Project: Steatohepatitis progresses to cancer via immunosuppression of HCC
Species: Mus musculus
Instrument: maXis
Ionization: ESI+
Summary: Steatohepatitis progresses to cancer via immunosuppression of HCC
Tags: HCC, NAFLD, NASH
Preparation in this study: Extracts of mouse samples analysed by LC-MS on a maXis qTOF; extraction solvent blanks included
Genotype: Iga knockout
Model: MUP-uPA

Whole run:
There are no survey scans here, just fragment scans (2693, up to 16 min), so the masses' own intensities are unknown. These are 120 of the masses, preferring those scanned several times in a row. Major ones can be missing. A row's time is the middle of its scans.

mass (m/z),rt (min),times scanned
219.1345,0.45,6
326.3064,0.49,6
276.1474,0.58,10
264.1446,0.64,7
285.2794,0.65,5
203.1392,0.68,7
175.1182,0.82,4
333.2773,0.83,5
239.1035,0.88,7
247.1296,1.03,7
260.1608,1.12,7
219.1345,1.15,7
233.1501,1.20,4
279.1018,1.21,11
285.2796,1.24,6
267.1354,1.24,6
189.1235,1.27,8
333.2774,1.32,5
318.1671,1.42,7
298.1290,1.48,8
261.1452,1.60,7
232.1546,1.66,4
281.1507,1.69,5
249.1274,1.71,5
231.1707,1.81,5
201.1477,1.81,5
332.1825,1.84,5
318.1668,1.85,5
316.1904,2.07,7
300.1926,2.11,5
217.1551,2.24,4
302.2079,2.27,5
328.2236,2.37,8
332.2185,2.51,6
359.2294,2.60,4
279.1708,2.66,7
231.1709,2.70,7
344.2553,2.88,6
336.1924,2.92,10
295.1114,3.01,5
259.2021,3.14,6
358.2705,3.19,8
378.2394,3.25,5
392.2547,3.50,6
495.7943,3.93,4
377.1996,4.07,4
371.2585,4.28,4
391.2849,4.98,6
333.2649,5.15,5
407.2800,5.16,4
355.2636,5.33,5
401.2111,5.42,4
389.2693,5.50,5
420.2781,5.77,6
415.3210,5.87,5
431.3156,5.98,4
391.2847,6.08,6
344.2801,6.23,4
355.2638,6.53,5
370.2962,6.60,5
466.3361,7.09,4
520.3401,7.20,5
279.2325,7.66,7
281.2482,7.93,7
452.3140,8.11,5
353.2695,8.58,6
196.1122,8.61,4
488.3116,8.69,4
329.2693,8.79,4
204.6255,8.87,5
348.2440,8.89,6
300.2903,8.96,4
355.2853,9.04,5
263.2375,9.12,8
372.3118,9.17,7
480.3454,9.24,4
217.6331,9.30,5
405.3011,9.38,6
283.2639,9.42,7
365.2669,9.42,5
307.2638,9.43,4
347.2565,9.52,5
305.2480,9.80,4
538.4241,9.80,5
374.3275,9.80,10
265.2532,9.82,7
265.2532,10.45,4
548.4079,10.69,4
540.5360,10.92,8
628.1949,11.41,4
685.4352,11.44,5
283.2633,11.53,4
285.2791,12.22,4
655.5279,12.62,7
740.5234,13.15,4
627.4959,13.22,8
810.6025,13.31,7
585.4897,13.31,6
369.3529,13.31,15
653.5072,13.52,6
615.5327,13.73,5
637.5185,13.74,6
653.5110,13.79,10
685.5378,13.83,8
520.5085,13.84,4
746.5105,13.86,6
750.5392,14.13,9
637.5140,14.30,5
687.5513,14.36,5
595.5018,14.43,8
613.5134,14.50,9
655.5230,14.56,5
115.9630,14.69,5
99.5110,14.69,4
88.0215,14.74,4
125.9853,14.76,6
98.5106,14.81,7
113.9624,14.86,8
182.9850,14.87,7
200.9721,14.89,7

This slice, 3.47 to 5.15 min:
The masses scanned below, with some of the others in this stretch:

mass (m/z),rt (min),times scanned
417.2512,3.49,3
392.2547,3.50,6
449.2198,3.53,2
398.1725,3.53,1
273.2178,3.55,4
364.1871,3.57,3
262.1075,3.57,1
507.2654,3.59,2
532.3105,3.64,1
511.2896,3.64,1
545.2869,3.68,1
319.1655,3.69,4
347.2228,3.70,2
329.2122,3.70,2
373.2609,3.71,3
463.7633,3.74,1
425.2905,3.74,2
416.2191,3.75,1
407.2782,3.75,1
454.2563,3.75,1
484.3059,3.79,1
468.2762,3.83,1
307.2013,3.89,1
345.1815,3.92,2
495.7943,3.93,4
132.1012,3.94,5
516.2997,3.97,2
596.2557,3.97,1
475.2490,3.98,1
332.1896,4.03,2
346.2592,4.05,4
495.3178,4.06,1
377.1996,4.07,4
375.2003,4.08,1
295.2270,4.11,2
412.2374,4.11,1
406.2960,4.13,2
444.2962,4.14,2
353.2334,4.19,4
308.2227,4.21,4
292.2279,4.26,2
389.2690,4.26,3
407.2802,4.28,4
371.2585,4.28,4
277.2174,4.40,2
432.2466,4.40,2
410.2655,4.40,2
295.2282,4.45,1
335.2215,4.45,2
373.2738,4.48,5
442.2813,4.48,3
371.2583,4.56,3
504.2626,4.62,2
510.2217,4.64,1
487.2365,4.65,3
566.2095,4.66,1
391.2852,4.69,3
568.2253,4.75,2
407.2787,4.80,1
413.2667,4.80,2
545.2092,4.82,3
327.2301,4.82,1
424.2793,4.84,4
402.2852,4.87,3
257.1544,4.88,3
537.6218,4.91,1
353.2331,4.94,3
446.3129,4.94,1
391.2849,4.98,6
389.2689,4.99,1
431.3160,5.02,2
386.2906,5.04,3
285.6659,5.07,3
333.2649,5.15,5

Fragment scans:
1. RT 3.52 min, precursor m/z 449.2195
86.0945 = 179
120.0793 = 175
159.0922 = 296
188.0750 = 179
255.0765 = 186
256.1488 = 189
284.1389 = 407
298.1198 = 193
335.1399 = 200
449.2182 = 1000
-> Ion formula probably C25H29N4O4+.
Peak formulas, by exact mass:
  449.2182 = precursor
  335.1399 = C20H19N2O3+
  284.1389 = C16H18N3O2+
  255.0765 = C14H11N2O3+
  159.0922 = C10H11N2+
Structure candidates for C25H28N4O4 [M+H]+, most likely first:
  O=C(O)C(Cc1ccccc1)NC(=O)C(Cc1c[nH]c2ccccc12)NC(=O)C1CCCN1 0.10
  NC(Cc1c[nH]c2ccccc12)C(=O)N1CCC(C(=O)NC(C(=O)O)c2ccccc2)CC1 0.03
  not listed 0.87

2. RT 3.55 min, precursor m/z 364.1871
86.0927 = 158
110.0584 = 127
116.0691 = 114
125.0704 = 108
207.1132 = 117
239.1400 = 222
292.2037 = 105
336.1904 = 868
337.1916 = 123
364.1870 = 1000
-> Ion formula C18H26N3O5+; adduct and structure open. This scan alone may not settle the call.
Peak formulas, by exact mass:
  364.1870 = precursor
  336.1904 = C17H26N3O4+
  239.1400 = C15H17N3+•
  207.1132 = C11H15N2O2+
  125.0704 = C6H9N2O+

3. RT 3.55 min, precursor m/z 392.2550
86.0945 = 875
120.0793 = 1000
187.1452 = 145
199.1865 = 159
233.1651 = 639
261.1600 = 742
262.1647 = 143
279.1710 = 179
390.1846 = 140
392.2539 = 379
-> Ion formula probably C21H34N3O4+. This scan alone may not settle the call.

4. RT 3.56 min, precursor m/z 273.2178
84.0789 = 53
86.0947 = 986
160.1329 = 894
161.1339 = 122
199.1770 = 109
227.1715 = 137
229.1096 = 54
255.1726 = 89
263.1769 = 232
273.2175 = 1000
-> Ion formula probably C14H29N2O3+. This scan alone may not settle the call.

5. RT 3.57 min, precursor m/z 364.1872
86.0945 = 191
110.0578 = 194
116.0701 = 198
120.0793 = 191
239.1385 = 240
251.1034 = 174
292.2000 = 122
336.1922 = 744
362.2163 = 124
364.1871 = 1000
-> Ion formula C18H26N3O5+; adduct and structure open. This scan alone may not settle the call.
Peak formulas, by exact mass:
  364.1871 = precursor
  336.1922 = C17H26N3O4+
  292.2000 = C16H26N3O2+
  251.1034 = C12H15N2O4+
  239.1385 = C12H19N2O3+
  116.0701 = C5H10NO2+

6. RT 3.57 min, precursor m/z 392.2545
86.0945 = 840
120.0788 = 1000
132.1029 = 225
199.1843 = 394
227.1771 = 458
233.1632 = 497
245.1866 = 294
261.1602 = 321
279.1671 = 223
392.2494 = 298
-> C21H34N3O4+; most likely C21H33N3O4 as [M+H]+. No structure assigned.
Peak formulas, by exact mass:
  392.2494 = precursor
  261.1602 = C15H21N2O2+
  245.1866 = C12H25N2O3+
  233.1632 = C14H21N2O+
Structure candidates for C21H33N3O4 [M+H]+, most likely first:
  Ile-Phe-Leu, CCC(C)C(N)C(=O)NC(Cc1ccccc1)C(=O)NC(CC(C)C)C(=O)O 0.05
  Leu-Phe-Ile, CCC(C)C(NC(=O)C(Cc1ccccc1)NC(=O)C(N)CC(C)C)C(=O)O 0.04
  Leu-Phe-Leu, CC(C)CC(N)C(=O)NC(Cc1ccccc1)C(=O)NC(CC(C)C)C(=O)O 0.04
  Leu-Leu-Phe, CC(C)CC(N)C(=O)NC(CC(C)C)C(=O)NC(Cc1ccccc1)C(=O)O 0.04
  CCCCC(N)C(=O)NC(CCCC)C(=O)NC(Cc1ccccc1)C(=O)O 0.04
  not listed 0.79

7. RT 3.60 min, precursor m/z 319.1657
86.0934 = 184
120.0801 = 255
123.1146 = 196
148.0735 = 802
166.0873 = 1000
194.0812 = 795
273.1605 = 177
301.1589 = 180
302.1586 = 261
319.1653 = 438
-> Ion formula probably C17H23N2O4+.

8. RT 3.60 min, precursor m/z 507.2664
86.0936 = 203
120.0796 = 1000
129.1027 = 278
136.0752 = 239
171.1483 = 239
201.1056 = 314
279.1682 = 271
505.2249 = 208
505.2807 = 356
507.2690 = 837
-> By mass alone: 129.1027 C6H13N2O+.

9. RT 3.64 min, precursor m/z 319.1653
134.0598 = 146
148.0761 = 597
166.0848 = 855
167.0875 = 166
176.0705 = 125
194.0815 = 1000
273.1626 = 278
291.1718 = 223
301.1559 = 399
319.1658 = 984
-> Ion formula probably C17H23N2O4+. This scan alone may not settle the call.

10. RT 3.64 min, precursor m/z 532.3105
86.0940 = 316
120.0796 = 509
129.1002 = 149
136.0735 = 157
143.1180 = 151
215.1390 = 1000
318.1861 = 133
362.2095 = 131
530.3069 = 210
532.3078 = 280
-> By mass alone: 143.1180 C7H15N2O+.

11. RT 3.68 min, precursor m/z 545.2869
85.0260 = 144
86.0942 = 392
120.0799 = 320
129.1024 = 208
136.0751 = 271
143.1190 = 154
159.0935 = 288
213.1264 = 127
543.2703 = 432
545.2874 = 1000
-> By mass alone: 129.1024 C6H13N2O+, 120.0799 C8H10N+. Possible markers: 120.0799 (phenylalanine immonium).

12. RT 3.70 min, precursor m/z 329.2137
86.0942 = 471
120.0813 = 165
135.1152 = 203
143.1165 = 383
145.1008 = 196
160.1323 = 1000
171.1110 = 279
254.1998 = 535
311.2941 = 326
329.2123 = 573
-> By mass alone: 120.0813 C8H10N+. Possible markers: 120.0813 (phenylalanine immonium).

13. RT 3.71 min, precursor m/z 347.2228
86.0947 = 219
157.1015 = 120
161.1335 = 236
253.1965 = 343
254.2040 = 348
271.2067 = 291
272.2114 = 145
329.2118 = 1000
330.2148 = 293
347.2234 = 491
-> Losses from the precursor: H2O to 329.2118. By mass alone: 157.1015 C12H13+.

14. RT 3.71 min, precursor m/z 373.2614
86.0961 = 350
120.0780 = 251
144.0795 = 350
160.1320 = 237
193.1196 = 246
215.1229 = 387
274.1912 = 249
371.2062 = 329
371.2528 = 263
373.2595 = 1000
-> Ion formula probably C21H33N4O2+. This scan alone may not settle the call.

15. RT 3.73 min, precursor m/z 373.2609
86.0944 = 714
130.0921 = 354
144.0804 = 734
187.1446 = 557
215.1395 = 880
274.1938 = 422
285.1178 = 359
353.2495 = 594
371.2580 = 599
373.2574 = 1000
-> Ion formula C21H33N4O2+; adduct and structure open. This scan alone may not settle the call.

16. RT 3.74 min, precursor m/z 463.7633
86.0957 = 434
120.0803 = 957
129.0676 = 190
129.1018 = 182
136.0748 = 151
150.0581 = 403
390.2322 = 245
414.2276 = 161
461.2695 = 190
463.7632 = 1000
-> By mass alone: 120.0803 C8H10N+, 86.0957 C5H12N+. Possible markers: 120.0803 (phenylalanine immonium), 86.0957 (leucine or isoleucine immonium).

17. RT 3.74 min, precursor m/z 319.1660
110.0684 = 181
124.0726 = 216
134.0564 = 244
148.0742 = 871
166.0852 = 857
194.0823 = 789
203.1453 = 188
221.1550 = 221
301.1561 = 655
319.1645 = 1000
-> C17H23N2O4+; most likely C17H22N2O4 as [M+H]+. No structure assigned.

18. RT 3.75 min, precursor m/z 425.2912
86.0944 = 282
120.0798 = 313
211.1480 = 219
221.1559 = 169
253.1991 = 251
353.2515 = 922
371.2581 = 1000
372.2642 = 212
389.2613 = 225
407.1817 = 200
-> Losses from the precursor: 3 H2O to 371.2581. By mass alone: 120.0798 C8H10N+. Possible markers: 120.0798 (phenylalanine immonium).

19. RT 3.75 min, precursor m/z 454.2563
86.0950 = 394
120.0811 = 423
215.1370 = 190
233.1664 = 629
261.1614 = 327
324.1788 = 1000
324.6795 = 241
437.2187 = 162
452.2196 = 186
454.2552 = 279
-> By mass alone: 120.0811 C8H10N+. Possible markers: 120.0811 (phenylalanine immonium).

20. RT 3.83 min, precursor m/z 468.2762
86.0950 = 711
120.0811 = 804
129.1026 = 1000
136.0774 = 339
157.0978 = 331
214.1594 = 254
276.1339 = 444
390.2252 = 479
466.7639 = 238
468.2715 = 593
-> By mass alone: 129.1026 C6H13N2O+, 120.0811 C8H10N+. Possible markers: 120.0811 (phenylalanine immonium).

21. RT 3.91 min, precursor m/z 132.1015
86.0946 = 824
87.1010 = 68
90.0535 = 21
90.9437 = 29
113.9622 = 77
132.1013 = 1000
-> Ion formula C6H14NO2+; adduct and structure open.

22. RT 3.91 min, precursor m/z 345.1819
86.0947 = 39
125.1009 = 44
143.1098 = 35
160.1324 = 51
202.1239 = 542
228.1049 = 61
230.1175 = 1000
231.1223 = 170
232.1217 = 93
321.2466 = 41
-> C19H25N2O4+; most likely C19H24N2O4 as [M+H]+. No structure assigned. This scan alone may not settle the call.
Peak formulas, by exact mass:
  230.1175 = C14H16NO2+
  160.1324 = C8H18NO2+

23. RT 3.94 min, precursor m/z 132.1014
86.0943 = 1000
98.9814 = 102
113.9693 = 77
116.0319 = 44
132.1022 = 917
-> Ion formula C6H14NO2+; adduct and structure open. This scan alone may not settle the call.

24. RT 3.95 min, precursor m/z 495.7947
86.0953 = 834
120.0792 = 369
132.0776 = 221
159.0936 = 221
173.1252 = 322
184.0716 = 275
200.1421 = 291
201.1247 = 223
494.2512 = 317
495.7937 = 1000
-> Not annotated.

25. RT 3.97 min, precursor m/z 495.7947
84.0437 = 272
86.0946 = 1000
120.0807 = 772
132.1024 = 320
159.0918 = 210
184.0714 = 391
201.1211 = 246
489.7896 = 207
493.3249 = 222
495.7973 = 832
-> By mass alone: 159.0918 C10H11N2+, 132.1024 C6H14NO2+, 120.0807 C8H10N+, 84.0437 C4H6NO+. Possible markers: 159.0918 (tryptophan immonium), 120.0807 (phenylalanine immonium), 84.0437 (glutamate or glutamine fragment).

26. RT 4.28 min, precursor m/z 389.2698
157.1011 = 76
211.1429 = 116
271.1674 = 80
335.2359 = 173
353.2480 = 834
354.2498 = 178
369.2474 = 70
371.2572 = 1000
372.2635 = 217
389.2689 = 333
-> Ion formula C24H37O4+; adduct and structure open.
Peak formulas, by exact mass:
  389.2689 = precursor
  371.2572 = C24H35O3+
  353.2480 = C24H33O2+
  335.2359 = C24H31O+
  271.1674 = C18H23O2+
  157.1011 = C12H13+
Structure candidates, most likely first:
  3beta-Hydroxy-11-oxo-5beta-chol-8-en-24-oic Acid, CC(CCC(=O)O)C1CCC2C3=C(C(=O)CC21C)C1(C)CCC(O)CC1CC3 as [M+H]+ 0.04
  3,12-Diketocholanic acid, CC(CCC(=O)O)C1CCC2C3CCC4CC(=O)CCC4(C)C3CC(=O)C12C as [M+H]+ 0.04
  3beta,7alpha,12alpha-Trihydroxychol-5-en-24-oic Acid, CC(CCC(=O)O)C1CCC2C3C(O)C=C4CC(O)CCC4(C)C3CC(O)C12C as [M+H-H2O]+ 0.03
  not listed 0.89

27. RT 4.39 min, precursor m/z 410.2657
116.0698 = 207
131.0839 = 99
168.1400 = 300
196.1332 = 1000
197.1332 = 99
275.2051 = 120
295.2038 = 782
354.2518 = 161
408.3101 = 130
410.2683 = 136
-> C21H36N3O5+; most likely C21H35N3O5 as [M+H]+. No structure assigned.
Peak formulas, by exact mass:
  410.2683 = precursor
  354.2518 = C19H34N2O4+•
  295.2038 = C19H25N3+•
  196.1332 = C11H18NO2+
  116.0698 = C5H10NO2+

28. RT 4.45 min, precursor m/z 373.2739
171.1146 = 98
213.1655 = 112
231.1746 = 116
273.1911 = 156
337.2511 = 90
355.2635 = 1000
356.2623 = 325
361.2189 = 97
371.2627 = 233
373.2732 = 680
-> Ion formula C24H37O3+; adduct and structure open.
Peak formulas, by exact mass:
  373.2732 = precursor
  355.2635 = C24H35O2+
  337.2511 = C24H33O+
  231.1746 = C16H23O+

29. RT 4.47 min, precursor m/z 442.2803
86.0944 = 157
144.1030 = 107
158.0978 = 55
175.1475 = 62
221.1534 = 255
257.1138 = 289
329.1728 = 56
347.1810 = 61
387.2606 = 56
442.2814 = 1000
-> Unassigned.

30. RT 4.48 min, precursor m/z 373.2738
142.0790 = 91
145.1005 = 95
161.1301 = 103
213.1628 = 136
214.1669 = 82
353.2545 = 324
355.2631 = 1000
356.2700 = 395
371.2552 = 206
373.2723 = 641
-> Ion formula C24H37O3+; adduct and structure open.
Peak formulas, by exact mass:
  373.2723 = precursor
  356.2700 = C24H36O2+•
  355.2631 = C24H35O2+
  213.1628 = C16H21+
  145.1005 = C11H13+

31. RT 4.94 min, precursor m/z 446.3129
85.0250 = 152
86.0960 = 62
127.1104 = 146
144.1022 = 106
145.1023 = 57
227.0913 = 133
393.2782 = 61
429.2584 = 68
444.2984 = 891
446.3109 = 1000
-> By mass alone: 144.1022 C7H14NO2+, 86.0960 C5H12N+.

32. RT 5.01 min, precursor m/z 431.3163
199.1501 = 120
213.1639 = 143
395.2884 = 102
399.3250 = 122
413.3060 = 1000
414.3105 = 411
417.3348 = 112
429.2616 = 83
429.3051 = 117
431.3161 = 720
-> Ion formula C27H43O4+; adduct and structure open.
Peak formulas, by exact mass:
  431.3161 = precursor
  413.3060 = C27H41O3+
  213.1639 = C16H21+

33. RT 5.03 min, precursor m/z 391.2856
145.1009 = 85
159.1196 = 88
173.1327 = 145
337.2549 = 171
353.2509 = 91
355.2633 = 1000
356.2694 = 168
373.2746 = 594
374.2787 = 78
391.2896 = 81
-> Ion formula C24H39O4+; adduct and structure open.
Peak formulas, by exact mass:
  373.2746 = C24H37O3+
  355.2633 = C24H35O2+
  173.1327 = C13H17+
  145.1009 = C11H13+

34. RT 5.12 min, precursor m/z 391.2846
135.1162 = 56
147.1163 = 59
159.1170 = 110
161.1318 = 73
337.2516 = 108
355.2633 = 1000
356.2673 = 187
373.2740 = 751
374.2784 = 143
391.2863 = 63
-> Ion formula C24H39O4+; adduct and structure open. Likely class: Steroids and steroid derivatives.
Peak formulas, by exact mass:
  391.2863 = precursor
  373.2740 = C24H37O3+
  355.2633 = C24H35O2+
  337.2516 = C24H33O+
  161.1318 = C12H17+
  159.1170 = C12H15+
  147.1163 = C11H15+
  135.1162 = C10H15+

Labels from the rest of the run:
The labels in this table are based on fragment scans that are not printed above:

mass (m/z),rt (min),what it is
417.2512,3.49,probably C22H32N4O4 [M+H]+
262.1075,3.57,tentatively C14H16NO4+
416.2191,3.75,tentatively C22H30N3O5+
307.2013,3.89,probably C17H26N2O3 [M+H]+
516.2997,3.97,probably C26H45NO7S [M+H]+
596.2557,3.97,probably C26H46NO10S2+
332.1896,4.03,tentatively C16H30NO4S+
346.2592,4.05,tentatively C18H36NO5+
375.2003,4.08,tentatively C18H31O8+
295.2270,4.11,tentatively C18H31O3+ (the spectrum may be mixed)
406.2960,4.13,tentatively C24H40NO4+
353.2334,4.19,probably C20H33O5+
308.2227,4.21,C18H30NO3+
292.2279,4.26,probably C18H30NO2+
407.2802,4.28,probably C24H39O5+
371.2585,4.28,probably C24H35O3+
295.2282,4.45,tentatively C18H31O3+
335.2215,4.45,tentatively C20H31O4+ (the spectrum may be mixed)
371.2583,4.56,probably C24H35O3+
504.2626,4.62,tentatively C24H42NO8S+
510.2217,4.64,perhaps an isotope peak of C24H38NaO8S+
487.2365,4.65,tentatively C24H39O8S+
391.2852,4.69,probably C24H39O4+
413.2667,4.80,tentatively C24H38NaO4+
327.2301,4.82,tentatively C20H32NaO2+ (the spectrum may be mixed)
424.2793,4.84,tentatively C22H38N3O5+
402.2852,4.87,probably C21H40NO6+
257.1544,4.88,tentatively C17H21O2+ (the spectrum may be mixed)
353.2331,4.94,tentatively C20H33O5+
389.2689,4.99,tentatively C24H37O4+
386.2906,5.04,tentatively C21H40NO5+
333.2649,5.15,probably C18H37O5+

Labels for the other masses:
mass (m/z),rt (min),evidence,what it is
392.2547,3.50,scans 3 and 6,probably C21H33N3O4 [M+H]+
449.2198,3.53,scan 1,tentatively C25H29N4O4+
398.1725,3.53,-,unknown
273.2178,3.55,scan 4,tentatively C14H29N2O3+
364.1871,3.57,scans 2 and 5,probably C18H26N3O5+
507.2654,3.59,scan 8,unknown
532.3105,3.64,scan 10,unknown
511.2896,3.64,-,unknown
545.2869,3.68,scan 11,unknown
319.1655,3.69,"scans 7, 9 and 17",probably C17H22N2O4 [M+H]+
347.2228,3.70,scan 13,unknown
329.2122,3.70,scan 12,unknown
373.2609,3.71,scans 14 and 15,tentatively C21H33N4O2+
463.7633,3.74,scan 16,unknown
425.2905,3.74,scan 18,unknown
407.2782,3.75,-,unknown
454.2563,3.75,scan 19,unknown
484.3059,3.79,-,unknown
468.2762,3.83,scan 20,unknown
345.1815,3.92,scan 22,probably C19H24N2O4 [M+H]+
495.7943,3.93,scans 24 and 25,unknown
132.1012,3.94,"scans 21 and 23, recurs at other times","probably C6H14NO2+ (perhaps background, or a peak's tail)"
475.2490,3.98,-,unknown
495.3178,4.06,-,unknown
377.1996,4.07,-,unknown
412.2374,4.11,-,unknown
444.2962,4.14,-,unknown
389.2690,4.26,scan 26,C24H37O4+
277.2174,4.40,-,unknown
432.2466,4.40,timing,probably [M+Na]+ of the molecule that gives 410.2655 (C21H35N3O5)
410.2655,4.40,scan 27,probably C21H35N3O5 [M+H]+
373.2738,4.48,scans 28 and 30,C24H37O3+
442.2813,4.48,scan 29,unknown
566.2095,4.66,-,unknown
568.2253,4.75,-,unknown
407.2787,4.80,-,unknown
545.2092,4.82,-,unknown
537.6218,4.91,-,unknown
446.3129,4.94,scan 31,unknown
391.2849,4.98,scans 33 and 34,C24H39O4+
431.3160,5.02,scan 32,C27H43O4+
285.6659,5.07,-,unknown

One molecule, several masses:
- At 4.40 min, 2 masses probably come from one molecule, C21H35N3O5: 410.2655 [M+H]+ and 432.2466 [M+Na]+.